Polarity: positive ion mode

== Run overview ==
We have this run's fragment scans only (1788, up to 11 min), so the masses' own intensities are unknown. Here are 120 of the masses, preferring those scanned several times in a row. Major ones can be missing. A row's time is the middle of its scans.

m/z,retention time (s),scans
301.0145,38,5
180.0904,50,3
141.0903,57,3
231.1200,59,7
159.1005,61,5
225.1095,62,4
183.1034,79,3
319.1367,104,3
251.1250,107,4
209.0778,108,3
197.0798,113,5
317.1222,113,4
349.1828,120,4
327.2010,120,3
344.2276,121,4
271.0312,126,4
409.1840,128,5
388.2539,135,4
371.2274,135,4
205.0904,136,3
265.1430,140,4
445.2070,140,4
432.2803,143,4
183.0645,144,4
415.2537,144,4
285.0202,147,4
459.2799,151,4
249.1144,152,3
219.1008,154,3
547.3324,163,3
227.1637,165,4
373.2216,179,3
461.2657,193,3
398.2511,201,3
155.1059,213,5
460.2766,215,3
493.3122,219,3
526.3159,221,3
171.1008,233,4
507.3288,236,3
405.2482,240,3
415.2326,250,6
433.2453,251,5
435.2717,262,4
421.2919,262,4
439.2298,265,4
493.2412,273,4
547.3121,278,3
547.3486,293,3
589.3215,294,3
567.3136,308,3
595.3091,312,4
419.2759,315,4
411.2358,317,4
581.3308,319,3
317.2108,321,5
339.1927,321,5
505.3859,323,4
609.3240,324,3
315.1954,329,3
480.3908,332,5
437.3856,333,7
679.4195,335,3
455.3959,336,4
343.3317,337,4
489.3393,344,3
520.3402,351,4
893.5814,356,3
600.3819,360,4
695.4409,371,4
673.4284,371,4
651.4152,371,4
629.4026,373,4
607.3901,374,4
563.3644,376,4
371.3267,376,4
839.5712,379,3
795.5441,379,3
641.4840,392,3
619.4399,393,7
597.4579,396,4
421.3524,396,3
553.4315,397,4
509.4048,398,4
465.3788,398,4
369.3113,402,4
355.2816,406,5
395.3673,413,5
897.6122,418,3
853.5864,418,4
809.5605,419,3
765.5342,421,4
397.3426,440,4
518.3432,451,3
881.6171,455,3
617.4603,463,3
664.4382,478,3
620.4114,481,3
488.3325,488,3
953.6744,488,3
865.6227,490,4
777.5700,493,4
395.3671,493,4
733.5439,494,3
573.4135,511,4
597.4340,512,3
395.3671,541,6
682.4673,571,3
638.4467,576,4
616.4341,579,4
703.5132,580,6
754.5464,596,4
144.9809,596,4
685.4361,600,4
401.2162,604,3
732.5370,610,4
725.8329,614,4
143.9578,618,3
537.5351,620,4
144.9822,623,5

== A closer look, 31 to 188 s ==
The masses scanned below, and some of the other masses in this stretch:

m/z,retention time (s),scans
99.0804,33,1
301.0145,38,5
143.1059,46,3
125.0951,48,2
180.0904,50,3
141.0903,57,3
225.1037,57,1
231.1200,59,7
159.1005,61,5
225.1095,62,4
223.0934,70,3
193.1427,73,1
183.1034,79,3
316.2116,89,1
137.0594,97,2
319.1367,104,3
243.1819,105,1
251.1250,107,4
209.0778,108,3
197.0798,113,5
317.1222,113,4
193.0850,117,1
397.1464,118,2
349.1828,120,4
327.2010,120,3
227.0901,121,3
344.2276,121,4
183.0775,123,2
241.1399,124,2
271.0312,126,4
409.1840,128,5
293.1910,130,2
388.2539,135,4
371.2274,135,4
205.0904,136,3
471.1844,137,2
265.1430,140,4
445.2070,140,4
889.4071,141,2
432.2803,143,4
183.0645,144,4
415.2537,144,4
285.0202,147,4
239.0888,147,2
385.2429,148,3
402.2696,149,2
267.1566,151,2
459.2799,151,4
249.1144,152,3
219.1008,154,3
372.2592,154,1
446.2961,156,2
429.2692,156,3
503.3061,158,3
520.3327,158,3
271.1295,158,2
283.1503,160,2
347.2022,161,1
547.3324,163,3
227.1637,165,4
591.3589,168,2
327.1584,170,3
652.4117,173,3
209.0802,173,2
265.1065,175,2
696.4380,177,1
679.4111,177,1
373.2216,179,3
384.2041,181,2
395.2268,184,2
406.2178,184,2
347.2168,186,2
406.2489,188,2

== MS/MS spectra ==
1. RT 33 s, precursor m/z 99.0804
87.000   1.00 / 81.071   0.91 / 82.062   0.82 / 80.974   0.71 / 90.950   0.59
C6H11O+; most likely C6H10O as [M+H]+. No structure assigned.

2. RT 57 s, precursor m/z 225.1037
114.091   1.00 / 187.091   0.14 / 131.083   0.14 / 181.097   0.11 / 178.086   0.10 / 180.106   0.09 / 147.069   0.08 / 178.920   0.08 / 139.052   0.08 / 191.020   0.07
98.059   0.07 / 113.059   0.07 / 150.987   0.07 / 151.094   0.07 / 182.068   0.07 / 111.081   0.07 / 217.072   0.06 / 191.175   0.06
Fragments with one fitting formula: 114.091 C6H12NO+.

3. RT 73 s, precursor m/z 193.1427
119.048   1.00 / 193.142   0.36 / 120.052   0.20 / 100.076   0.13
Likely DEET, CCN(CC)C(=O)c1cccc(C)c1 (C12H17NO, [M+H]+). The selected precursor is its M+1 isotope peak. (p = 0.75)

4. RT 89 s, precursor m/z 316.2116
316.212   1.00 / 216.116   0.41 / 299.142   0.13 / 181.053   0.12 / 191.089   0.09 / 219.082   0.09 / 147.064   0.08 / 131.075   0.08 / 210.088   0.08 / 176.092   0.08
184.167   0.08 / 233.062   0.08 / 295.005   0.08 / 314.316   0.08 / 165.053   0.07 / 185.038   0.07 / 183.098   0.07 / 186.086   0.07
Ion formula probably C16H30NO5+.

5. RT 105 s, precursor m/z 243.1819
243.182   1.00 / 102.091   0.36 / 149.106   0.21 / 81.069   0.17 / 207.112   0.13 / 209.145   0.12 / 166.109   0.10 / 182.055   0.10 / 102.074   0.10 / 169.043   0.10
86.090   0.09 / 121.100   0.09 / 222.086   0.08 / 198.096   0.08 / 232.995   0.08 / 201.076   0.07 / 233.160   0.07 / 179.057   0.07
Fragments with one fitting formula: 81.069 C6H9+.

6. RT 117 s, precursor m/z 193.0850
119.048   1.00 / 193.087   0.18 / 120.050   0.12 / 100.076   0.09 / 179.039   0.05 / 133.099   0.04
Candidate ion formulas, none certain: C11H13O3+, score 0.13.

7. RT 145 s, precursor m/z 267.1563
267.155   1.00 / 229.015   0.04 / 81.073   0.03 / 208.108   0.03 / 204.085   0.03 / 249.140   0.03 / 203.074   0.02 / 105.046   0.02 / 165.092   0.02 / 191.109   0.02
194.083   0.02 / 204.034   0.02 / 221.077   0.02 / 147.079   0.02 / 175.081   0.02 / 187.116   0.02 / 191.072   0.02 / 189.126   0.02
Ion formula probably C13H24NaO4+. A better scan would help confirm this.

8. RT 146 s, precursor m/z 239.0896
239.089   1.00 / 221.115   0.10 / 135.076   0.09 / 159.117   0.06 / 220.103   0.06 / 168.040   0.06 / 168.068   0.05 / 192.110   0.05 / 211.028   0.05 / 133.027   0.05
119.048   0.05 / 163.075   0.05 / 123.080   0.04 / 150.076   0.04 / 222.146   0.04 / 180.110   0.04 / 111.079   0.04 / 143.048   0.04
Ion formula probably C10H16NaO5+. A better scan would help confirm this.

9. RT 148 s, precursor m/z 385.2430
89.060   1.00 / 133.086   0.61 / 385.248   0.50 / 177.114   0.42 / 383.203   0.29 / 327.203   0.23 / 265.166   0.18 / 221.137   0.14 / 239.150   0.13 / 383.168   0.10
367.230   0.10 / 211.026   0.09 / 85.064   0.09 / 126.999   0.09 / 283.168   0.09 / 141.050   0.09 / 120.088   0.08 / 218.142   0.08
C17H37O9+; most likely C17H36O9 as [M+H]+. No structure assigned. (p = 0.83).
Annotated peaks:
  367.230 C17H35O8+ (H2O lost)
  221.137 C10H21O5+
  133.086 C6H13O3+
  89.060 C4H9O2+
  85.064 C5H9O+

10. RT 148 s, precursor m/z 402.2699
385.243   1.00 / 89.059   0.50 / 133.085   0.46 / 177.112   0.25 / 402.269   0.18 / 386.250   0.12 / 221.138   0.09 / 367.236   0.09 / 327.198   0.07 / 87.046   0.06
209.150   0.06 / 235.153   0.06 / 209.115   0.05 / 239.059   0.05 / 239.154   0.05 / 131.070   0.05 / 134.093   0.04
Appears at about the same time as scan 9, and together they fit one molecule, C17H36O9, as [M+H]+ there and [M+NH4]+ here. The ion is then C17H40NO9+.
Annotated peaks:
  402.269 precursor
  327.198 C14H31O8+ (C3H9NO lost)
  221.138 C10H21O5+
  133.085 C6H13O3+
  131.070 C6H11O3+
  89.059 C4H9O2+

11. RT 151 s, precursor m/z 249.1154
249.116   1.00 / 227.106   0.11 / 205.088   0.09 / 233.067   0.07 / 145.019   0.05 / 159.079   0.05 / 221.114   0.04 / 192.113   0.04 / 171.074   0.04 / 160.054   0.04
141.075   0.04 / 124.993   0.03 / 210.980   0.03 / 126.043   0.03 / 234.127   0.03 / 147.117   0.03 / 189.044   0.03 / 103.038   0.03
Fragments with one fitting formula: 103.038 C4H7O3+.

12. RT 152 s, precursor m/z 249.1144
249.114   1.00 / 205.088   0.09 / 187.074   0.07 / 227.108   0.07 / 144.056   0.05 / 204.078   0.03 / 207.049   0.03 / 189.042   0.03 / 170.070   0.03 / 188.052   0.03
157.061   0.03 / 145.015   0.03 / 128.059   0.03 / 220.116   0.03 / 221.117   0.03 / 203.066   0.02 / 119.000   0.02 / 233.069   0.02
Unassigned.

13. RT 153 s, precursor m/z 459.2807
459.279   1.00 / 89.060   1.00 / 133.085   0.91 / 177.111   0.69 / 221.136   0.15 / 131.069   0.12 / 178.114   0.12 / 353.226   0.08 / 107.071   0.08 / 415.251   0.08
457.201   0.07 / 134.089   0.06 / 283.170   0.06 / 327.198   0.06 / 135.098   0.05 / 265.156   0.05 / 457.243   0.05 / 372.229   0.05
Likely decaethylene glycol, OCCOCCOCCOCCOCCOCCOCCOCCOCCOCCO (C20H42O11, [M+H]+). A better scan would help confirm this. (p = 0.76).
Structure candidates for C20H42O11 [M+H]+, most likely first:
  decaethylene glycol, OCCOCCOCCOCCOCCOCCOCCOCCOCCOCCO 0.76
  none of these 0.24
Annotated peaks:
  459.279 precursor
  415.251 C18H39O10+ (C2H4O lost)
  133.085 C6H13O3+
  131.069 C6H11O3+
  107.071 C4H11O3+
  89.060 C4H9O2+

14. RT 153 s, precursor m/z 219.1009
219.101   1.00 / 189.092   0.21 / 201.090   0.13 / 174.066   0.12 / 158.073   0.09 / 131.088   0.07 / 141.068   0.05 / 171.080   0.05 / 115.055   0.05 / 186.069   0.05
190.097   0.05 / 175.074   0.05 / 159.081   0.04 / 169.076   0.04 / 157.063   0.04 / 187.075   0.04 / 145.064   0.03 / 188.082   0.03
C13H15O3+; most likely C13H14O3 as [M+H]+. No structure assigned.

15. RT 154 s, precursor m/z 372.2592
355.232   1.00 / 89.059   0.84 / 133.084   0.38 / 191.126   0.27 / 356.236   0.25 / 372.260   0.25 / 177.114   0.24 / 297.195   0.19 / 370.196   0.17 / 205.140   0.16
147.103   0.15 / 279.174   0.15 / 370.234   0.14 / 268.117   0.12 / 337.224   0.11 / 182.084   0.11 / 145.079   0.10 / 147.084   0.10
Composition C16H38NO8+; not identified further. A better scan would help confirm this.

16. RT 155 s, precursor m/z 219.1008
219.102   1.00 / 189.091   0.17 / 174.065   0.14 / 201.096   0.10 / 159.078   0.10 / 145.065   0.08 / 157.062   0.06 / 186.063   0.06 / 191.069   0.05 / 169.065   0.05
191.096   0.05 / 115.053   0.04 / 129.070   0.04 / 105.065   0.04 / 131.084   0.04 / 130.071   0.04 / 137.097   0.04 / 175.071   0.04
Composition C13H15O3+; not identified further. A better scan would help confirm this.

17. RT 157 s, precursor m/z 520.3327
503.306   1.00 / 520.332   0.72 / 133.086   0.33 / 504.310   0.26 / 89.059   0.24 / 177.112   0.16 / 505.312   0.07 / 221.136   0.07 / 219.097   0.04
Likely undecaethylene glycol, OCCOCCOCCOCCOCCOCCOCCOCCOCCOCCOCCO (C22H46O12, [M+NH4]+). (p = 0.86). Likely class: Organooxygen compounds.
Structure candidates for C22H46O12 [M+NH4]+, most likely first:
  undecaethylene glycol, OCCOCCOCCOCCOCCOCCOCCOCCOCCOCCOCCO 0.86
  none of these 0.14
Annotated peaks:
  520.332 precursor
  503.306 C22H47O12+ (NH3 lost)
  221.136 C10H21O5+
  133.086 C6H13O3+
  89.059 C4H9O2+

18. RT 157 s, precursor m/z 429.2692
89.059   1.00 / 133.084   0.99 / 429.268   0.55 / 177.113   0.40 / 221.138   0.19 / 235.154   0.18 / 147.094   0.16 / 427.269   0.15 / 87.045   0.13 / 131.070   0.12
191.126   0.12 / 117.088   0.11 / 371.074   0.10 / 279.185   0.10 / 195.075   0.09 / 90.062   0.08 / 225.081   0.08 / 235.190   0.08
Ion formula probably C19H41O10+. (p = 0.83).
Annotated peaks:
  429.268 precursor
  235.190 C12H27O4+
  235.154 C11H23O5+
  221.138 C10H21O5+
  133.084 C6H13O3+
  131.070 C6H11O3+
  89.059 C4H9O2+

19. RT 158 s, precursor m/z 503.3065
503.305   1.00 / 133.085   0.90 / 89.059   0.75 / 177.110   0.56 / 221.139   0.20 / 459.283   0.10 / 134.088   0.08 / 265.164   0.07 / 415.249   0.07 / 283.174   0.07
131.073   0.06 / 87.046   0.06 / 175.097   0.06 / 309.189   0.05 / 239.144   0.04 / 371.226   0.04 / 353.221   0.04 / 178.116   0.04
Appears at about the same time as scan 17, and together they fit one molecule, C22H46O12, as [M+NH4]+ there and [M+H]+ here. Likely undecaethylene glycol, OCCOCCOCCOCCOCCOCCOCCOCCOCCOCCOCCO (C22H46O12, [M+H]+). (p = 0.78). Likely class: Organooxygen compounds. A better scan would help confirm this.
Structure candidates for C22H46O12 [M+H]+, most likely first:
  undecaethylene glycol, OCCOCCOCCOCCOCCOCCOCCOCCOCCOCCOCCO 0.78
  none of these 0.22
Annotated peaks:
  503.305 precursor
  371.226 C16H35O9+
  309.189 C14H29O7+
  283.174 C12H27O7+
  265.164 C12H25O6+
  175.097 C8H15O4+
  133.085 C6H13O3+
  89.059 C4H9O2+

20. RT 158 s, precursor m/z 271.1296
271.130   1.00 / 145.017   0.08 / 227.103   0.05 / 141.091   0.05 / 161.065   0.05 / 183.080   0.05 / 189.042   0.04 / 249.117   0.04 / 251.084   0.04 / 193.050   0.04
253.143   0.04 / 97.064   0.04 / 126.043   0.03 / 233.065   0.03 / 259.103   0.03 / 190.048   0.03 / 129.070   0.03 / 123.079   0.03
Ion formula probably C15H20NaO3+. A better scan would help confirm this.

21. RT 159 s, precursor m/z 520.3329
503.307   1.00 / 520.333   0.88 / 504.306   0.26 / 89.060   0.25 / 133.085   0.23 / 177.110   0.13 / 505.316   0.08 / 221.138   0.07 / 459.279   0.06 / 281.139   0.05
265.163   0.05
Composition C22H50NO12+; not identified further. A better scan would help confirm this.

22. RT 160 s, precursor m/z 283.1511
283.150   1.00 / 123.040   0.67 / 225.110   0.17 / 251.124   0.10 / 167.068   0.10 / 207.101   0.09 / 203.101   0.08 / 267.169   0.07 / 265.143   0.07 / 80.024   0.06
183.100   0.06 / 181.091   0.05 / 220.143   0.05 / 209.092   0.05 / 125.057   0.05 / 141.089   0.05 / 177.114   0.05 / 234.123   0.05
Mass differences fit CH4O to 251.124. Fragments with one fitting formula: 80.024 C3H2N3+.

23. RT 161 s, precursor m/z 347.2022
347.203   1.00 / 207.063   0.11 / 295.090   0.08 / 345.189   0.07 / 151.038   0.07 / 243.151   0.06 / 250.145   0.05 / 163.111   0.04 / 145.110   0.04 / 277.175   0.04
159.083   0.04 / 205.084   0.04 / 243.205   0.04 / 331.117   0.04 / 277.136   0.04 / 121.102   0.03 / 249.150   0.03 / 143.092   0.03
Fragments with one fitting formula: 143.092 C5H11N4O+.

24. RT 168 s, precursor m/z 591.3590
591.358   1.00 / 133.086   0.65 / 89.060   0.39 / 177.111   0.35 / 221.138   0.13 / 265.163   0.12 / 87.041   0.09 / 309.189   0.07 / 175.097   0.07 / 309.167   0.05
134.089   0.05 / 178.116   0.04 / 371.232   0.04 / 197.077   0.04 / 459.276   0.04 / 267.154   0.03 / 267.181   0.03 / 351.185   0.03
[M+H]+ of C26H54O14: HO-PEG13-OH, OCCOCCOCCOCCOCCOCCOCCOCCOCCOCCOCCOCCOCCO. (p = 0.91). Likely class: Organooxygen compounds.
Structure candidates for C26H54O14 [M+H]+, most likely first:
  HO-PEG13-OH, OCCOCCOCCOCCOCCOCCOCCOCCOCCOCCOCCOCCOCCO 0.91
  none of these 0.09
Annotated peaks:
  591.358 precursor
  309.189 C14H29O7+
  265.163 C12H25O6+
  221.138 C10H21O5+
  175.097 C8H15O4+
  133.086 C6H13O3+
  89.060 C4H9O2+

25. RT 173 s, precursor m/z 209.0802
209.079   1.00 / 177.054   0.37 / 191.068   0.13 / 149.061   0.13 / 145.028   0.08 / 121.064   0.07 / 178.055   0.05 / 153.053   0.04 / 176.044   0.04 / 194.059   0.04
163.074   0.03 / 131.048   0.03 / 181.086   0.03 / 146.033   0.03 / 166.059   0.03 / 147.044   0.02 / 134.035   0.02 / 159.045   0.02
C11H13O4+; most likely C11H12O4 as [M+H]+. No structure assigned. (p = 0.95).
Structure candidates for C11H12O4 [M+H]+, most likely first:
  Sinapaldehyde, COc1cc(C=CC=O)cc(OC)c1O 0.34
  Methyl ferulate, COC(=O)C=Cc1ccc(O)c(OC)c1 0.04
  none of these 0.62
Annotated peaks:
  209.079 precursor
  181.086 C10H13O3+ (CO lost)
  177.054 C10H9O3+ (CH4O lost)
  163.074 C10H11O2+ (CH2O2 lost)
  153.053 C8H9O3+ (C3H4O lost)
  147.044 C9H7O2+ (C2H6O2 lost)
  145.028 C9H5O2+
  131.048 C9H7O+ (C2H6O3 lost)
  121.064 C8H9O+ (C3H4O3 lost)

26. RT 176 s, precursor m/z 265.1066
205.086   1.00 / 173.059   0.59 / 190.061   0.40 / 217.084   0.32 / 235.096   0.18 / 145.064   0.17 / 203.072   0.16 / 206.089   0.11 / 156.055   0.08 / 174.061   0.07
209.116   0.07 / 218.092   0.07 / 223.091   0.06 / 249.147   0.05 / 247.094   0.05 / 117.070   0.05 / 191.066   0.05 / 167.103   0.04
Composition C14H17O5+; not identified further. (p = 1.00).
Annotated peaks:
  235.096 C13H15O4+ (CH2O lost)
  217.084 C13H13O3+ (CH4O2 lost)
  209.116 C12H17O3+ (C2O2 lost)
  205.086 C12H13O3+ (C2H4O2 lost)
  190.061 C11H10O3+•
  173.059 C11H9O2+ (C3H8O3 lost)
  145.064 C10H9O+
  117.070 C9H9+

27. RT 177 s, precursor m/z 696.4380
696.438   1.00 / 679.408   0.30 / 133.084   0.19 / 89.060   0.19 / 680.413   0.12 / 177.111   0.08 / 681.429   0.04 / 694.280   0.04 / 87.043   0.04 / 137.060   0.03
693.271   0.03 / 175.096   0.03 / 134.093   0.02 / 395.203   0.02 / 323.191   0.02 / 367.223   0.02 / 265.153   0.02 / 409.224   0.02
Likely HO-PEG15-OH, OCCOCCOCCOCCOCCOCCOCCOCCOCCOCCOCCOCCOCCOCCOCCO (C30H62O16, [M+NH4]+). (p = 0.88). Likely class: Organooxygen compounds.
Structure candidates for C30H62O16 [M+NH4]+, most likely first:
  HO-PEG15-OH, OCCOCCOCCOCCOCCOCCOCCOCCOCCOCCOCCOCCOCCOCCOCCO 0.88
  none of these 0.12
Annotated peaks:
  696.438 precursor
  679.408 C30H63O16+ (NH3 lost)
  175.096 C8H15O4+
  137.060 C8H9O2+
  89.060 C4H9O2+

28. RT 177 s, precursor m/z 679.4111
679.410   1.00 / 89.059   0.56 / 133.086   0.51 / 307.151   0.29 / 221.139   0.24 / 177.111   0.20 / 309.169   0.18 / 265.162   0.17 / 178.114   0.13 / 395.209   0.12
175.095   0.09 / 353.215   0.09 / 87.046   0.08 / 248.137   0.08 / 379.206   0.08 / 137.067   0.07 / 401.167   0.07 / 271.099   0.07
Appears at about the same time as scan 27, and the two masses fit one molecule, C30H62O16, as [M+NH4]+ there and [M+H]+ here. That would make the ion C30H63O16+.

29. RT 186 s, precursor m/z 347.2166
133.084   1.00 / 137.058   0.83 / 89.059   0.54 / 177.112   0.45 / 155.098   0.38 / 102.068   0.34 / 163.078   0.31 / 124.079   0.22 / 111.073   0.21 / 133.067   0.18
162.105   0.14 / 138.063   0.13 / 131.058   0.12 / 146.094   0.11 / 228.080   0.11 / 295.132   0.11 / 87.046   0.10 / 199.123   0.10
Fragments with one fitting formula: 89.059 C4H9O2+.

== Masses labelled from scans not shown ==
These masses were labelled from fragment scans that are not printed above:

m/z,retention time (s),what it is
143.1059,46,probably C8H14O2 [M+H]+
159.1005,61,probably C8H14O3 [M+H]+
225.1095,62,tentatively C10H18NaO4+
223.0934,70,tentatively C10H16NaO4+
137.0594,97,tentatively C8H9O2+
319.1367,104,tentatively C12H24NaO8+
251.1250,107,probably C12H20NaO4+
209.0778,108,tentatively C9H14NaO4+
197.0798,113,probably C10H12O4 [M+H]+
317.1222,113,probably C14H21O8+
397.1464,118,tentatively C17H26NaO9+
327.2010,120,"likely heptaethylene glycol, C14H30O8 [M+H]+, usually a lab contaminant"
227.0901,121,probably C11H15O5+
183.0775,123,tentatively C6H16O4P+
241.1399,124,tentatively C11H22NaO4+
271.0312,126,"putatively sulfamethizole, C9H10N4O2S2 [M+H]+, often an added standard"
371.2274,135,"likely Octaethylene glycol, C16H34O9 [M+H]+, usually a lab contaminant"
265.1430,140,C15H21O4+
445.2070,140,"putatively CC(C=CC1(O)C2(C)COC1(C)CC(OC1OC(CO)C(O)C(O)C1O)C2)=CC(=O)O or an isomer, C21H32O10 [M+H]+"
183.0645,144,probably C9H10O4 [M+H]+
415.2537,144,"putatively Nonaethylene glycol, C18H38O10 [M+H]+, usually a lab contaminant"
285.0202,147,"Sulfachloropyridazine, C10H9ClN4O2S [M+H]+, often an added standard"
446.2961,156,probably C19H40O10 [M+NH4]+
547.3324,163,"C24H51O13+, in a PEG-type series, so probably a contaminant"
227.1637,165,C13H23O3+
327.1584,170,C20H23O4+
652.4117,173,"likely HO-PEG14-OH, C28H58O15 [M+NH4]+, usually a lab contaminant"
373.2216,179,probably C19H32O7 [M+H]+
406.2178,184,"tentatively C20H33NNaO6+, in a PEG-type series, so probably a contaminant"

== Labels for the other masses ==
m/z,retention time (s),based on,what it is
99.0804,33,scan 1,probably C6H10O [M+H]+
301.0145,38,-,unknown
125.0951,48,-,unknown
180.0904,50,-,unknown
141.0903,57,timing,probably [M+H-H2O]+ of the molecule that gives 159.1005 (C8H14O3)
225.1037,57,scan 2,unknown
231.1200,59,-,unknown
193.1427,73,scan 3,perhaps an isotope peak of C12H18NO+
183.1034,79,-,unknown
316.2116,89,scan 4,tentatively C16H30NO5+
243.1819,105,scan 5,unknown
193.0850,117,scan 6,unknown
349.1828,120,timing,"probably [M+Na]+ of the molecule that gives 327.2010 (likely heptaethylene glycol), usually a lab contaminant"
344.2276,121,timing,"probably [M+NH4]+ of the molecule that gives 327.2010 (likely heptaethylene glycol), usually a lab contaminant"
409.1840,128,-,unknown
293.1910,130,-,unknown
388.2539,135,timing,"probably [M+NH4]+ of the molecule that gives 371.2274 (likely Octaethylene glycol), usually a lab contaminant"
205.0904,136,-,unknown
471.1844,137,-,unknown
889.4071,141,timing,probably [2M+H]+ of the molecule that gives 445.2070 (C21H32O10)
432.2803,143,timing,"probably [M+NH4]+ of the molecule that gives 415.2537 (putatively Nonaethylene glycol), usually a lab contaminant"
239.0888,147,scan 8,tentatively C10H16NaO5+
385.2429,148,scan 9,probably C17H36O9 [M+H]+
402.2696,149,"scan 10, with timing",probably [M+NH4]+ of the molecule that gives 385.2429 (C17H36O9)
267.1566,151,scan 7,tentatively C13H24NaO4+
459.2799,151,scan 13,"likely decaethylene glycol, C20H42O11 [M+H]+, usually a lab contaminant"
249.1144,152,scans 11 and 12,unknown
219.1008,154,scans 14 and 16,probably C13H14O3 [M+H]+
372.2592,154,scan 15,probably C16H38NO8+
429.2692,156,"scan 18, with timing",probably [M+H]+ of the molecule that gives 446.2961 (C19H40O10)
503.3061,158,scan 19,"likely undecaethylene glycol, C22H46O12 [M+H]+, usually a lab contaminant"
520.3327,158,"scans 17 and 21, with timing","probably [M+NH4]+ of the molecule that gives 503.3061 (likely undecaethylene glycol), usually a lab contaminant"
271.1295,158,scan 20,tentatively C15H20NaO3+
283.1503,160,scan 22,unknown
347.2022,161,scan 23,unknown
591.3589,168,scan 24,"HO-PEG13-OH, C26H54O14 [M+H]+, usually a lab contaminant"
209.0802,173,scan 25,probably C11H12O4 [M+H]+
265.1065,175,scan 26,C14H17O5+
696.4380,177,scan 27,"likely HO-PEG15-OH, C30H62O16 [M+NH4]+, usually a lab contaminant"
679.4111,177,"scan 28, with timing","probably [M+H]+ of the molecule that gives 696.4380 (likely HO-PEG15-OH), usually a lab contaminant"
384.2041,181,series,"probably an ethoxylated polymer, in a series with steps of C2H4O"
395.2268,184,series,"probably an ethoxylated polymer, in a series with steps of C2H4O"
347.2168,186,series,"probably an ethoxylated polymer, in a series with steps of C2H4O"
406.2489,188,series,"probably an ethoxylated polymer, in a series with steps of C2H4O"

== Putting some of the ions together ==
- At 61 s, 2 masses probably come from one molecule, C8H14O3: 159.1005 [M+H]+ and 141.0903 [M+H-H2O]+.
- At 120 s, 3 masses probably come from one molecule, likely heptaethylene glycol (C14H30O8), usually a lab contaminant: 327.2010 [M+H]+, 349.1828 [M+Na]+ and 344.2276 [M+NH4]+.
- At 135 s, 2 masses probably come from one molecule, likely Octaethylene glycol (C16H34O9), usually a lab contaminant: 371.2274 [M+H]+ and 388.2539 [M+NH4]+.
- At 140 s, 2 masses probably come from one molecule, putatively CC(C=CC1(O)C2(C)COC1(C)CC(OC1OC(CO)C(O)C(O)C1O)C2)=CC(=O)O or an isomer (C21H32O10): 445.2070 [M+H]+ and 889.4071 [2M+H]+.
- At 144 s, 2 masses probably come from one molecule, putatively Nonaethylene glycol (C18H38O10), usually a lab contaminant: 415.2537 [M+H]+ and 432.2803 [M+NH4]+.
- At 148 s, 2 masses probably come from one molecule, C17H36O9: 385.2429 [M+H]+ and 402.2696 [M+NH4]+.
- At 156 s, 2 masses probably come from one molecule, C19H40O10: 446.2961 [M+NH4]+ and 429.2692 [M+H]+.
- At 158 s, 2 masses probably come from one molecule, likely undecaethylene glycol (C22H46O12), usually a lab contaminant: 503.3061 [M+H]+ and 520.3327 [M+NH4]+.
- At 177 s, 2 masses probably come from one molecule, likely HO-PEG15-OH (C30H62O16), usually a lab contaminant: 696.4380 [M+NH4]+ and 679.4111 [M+H]+.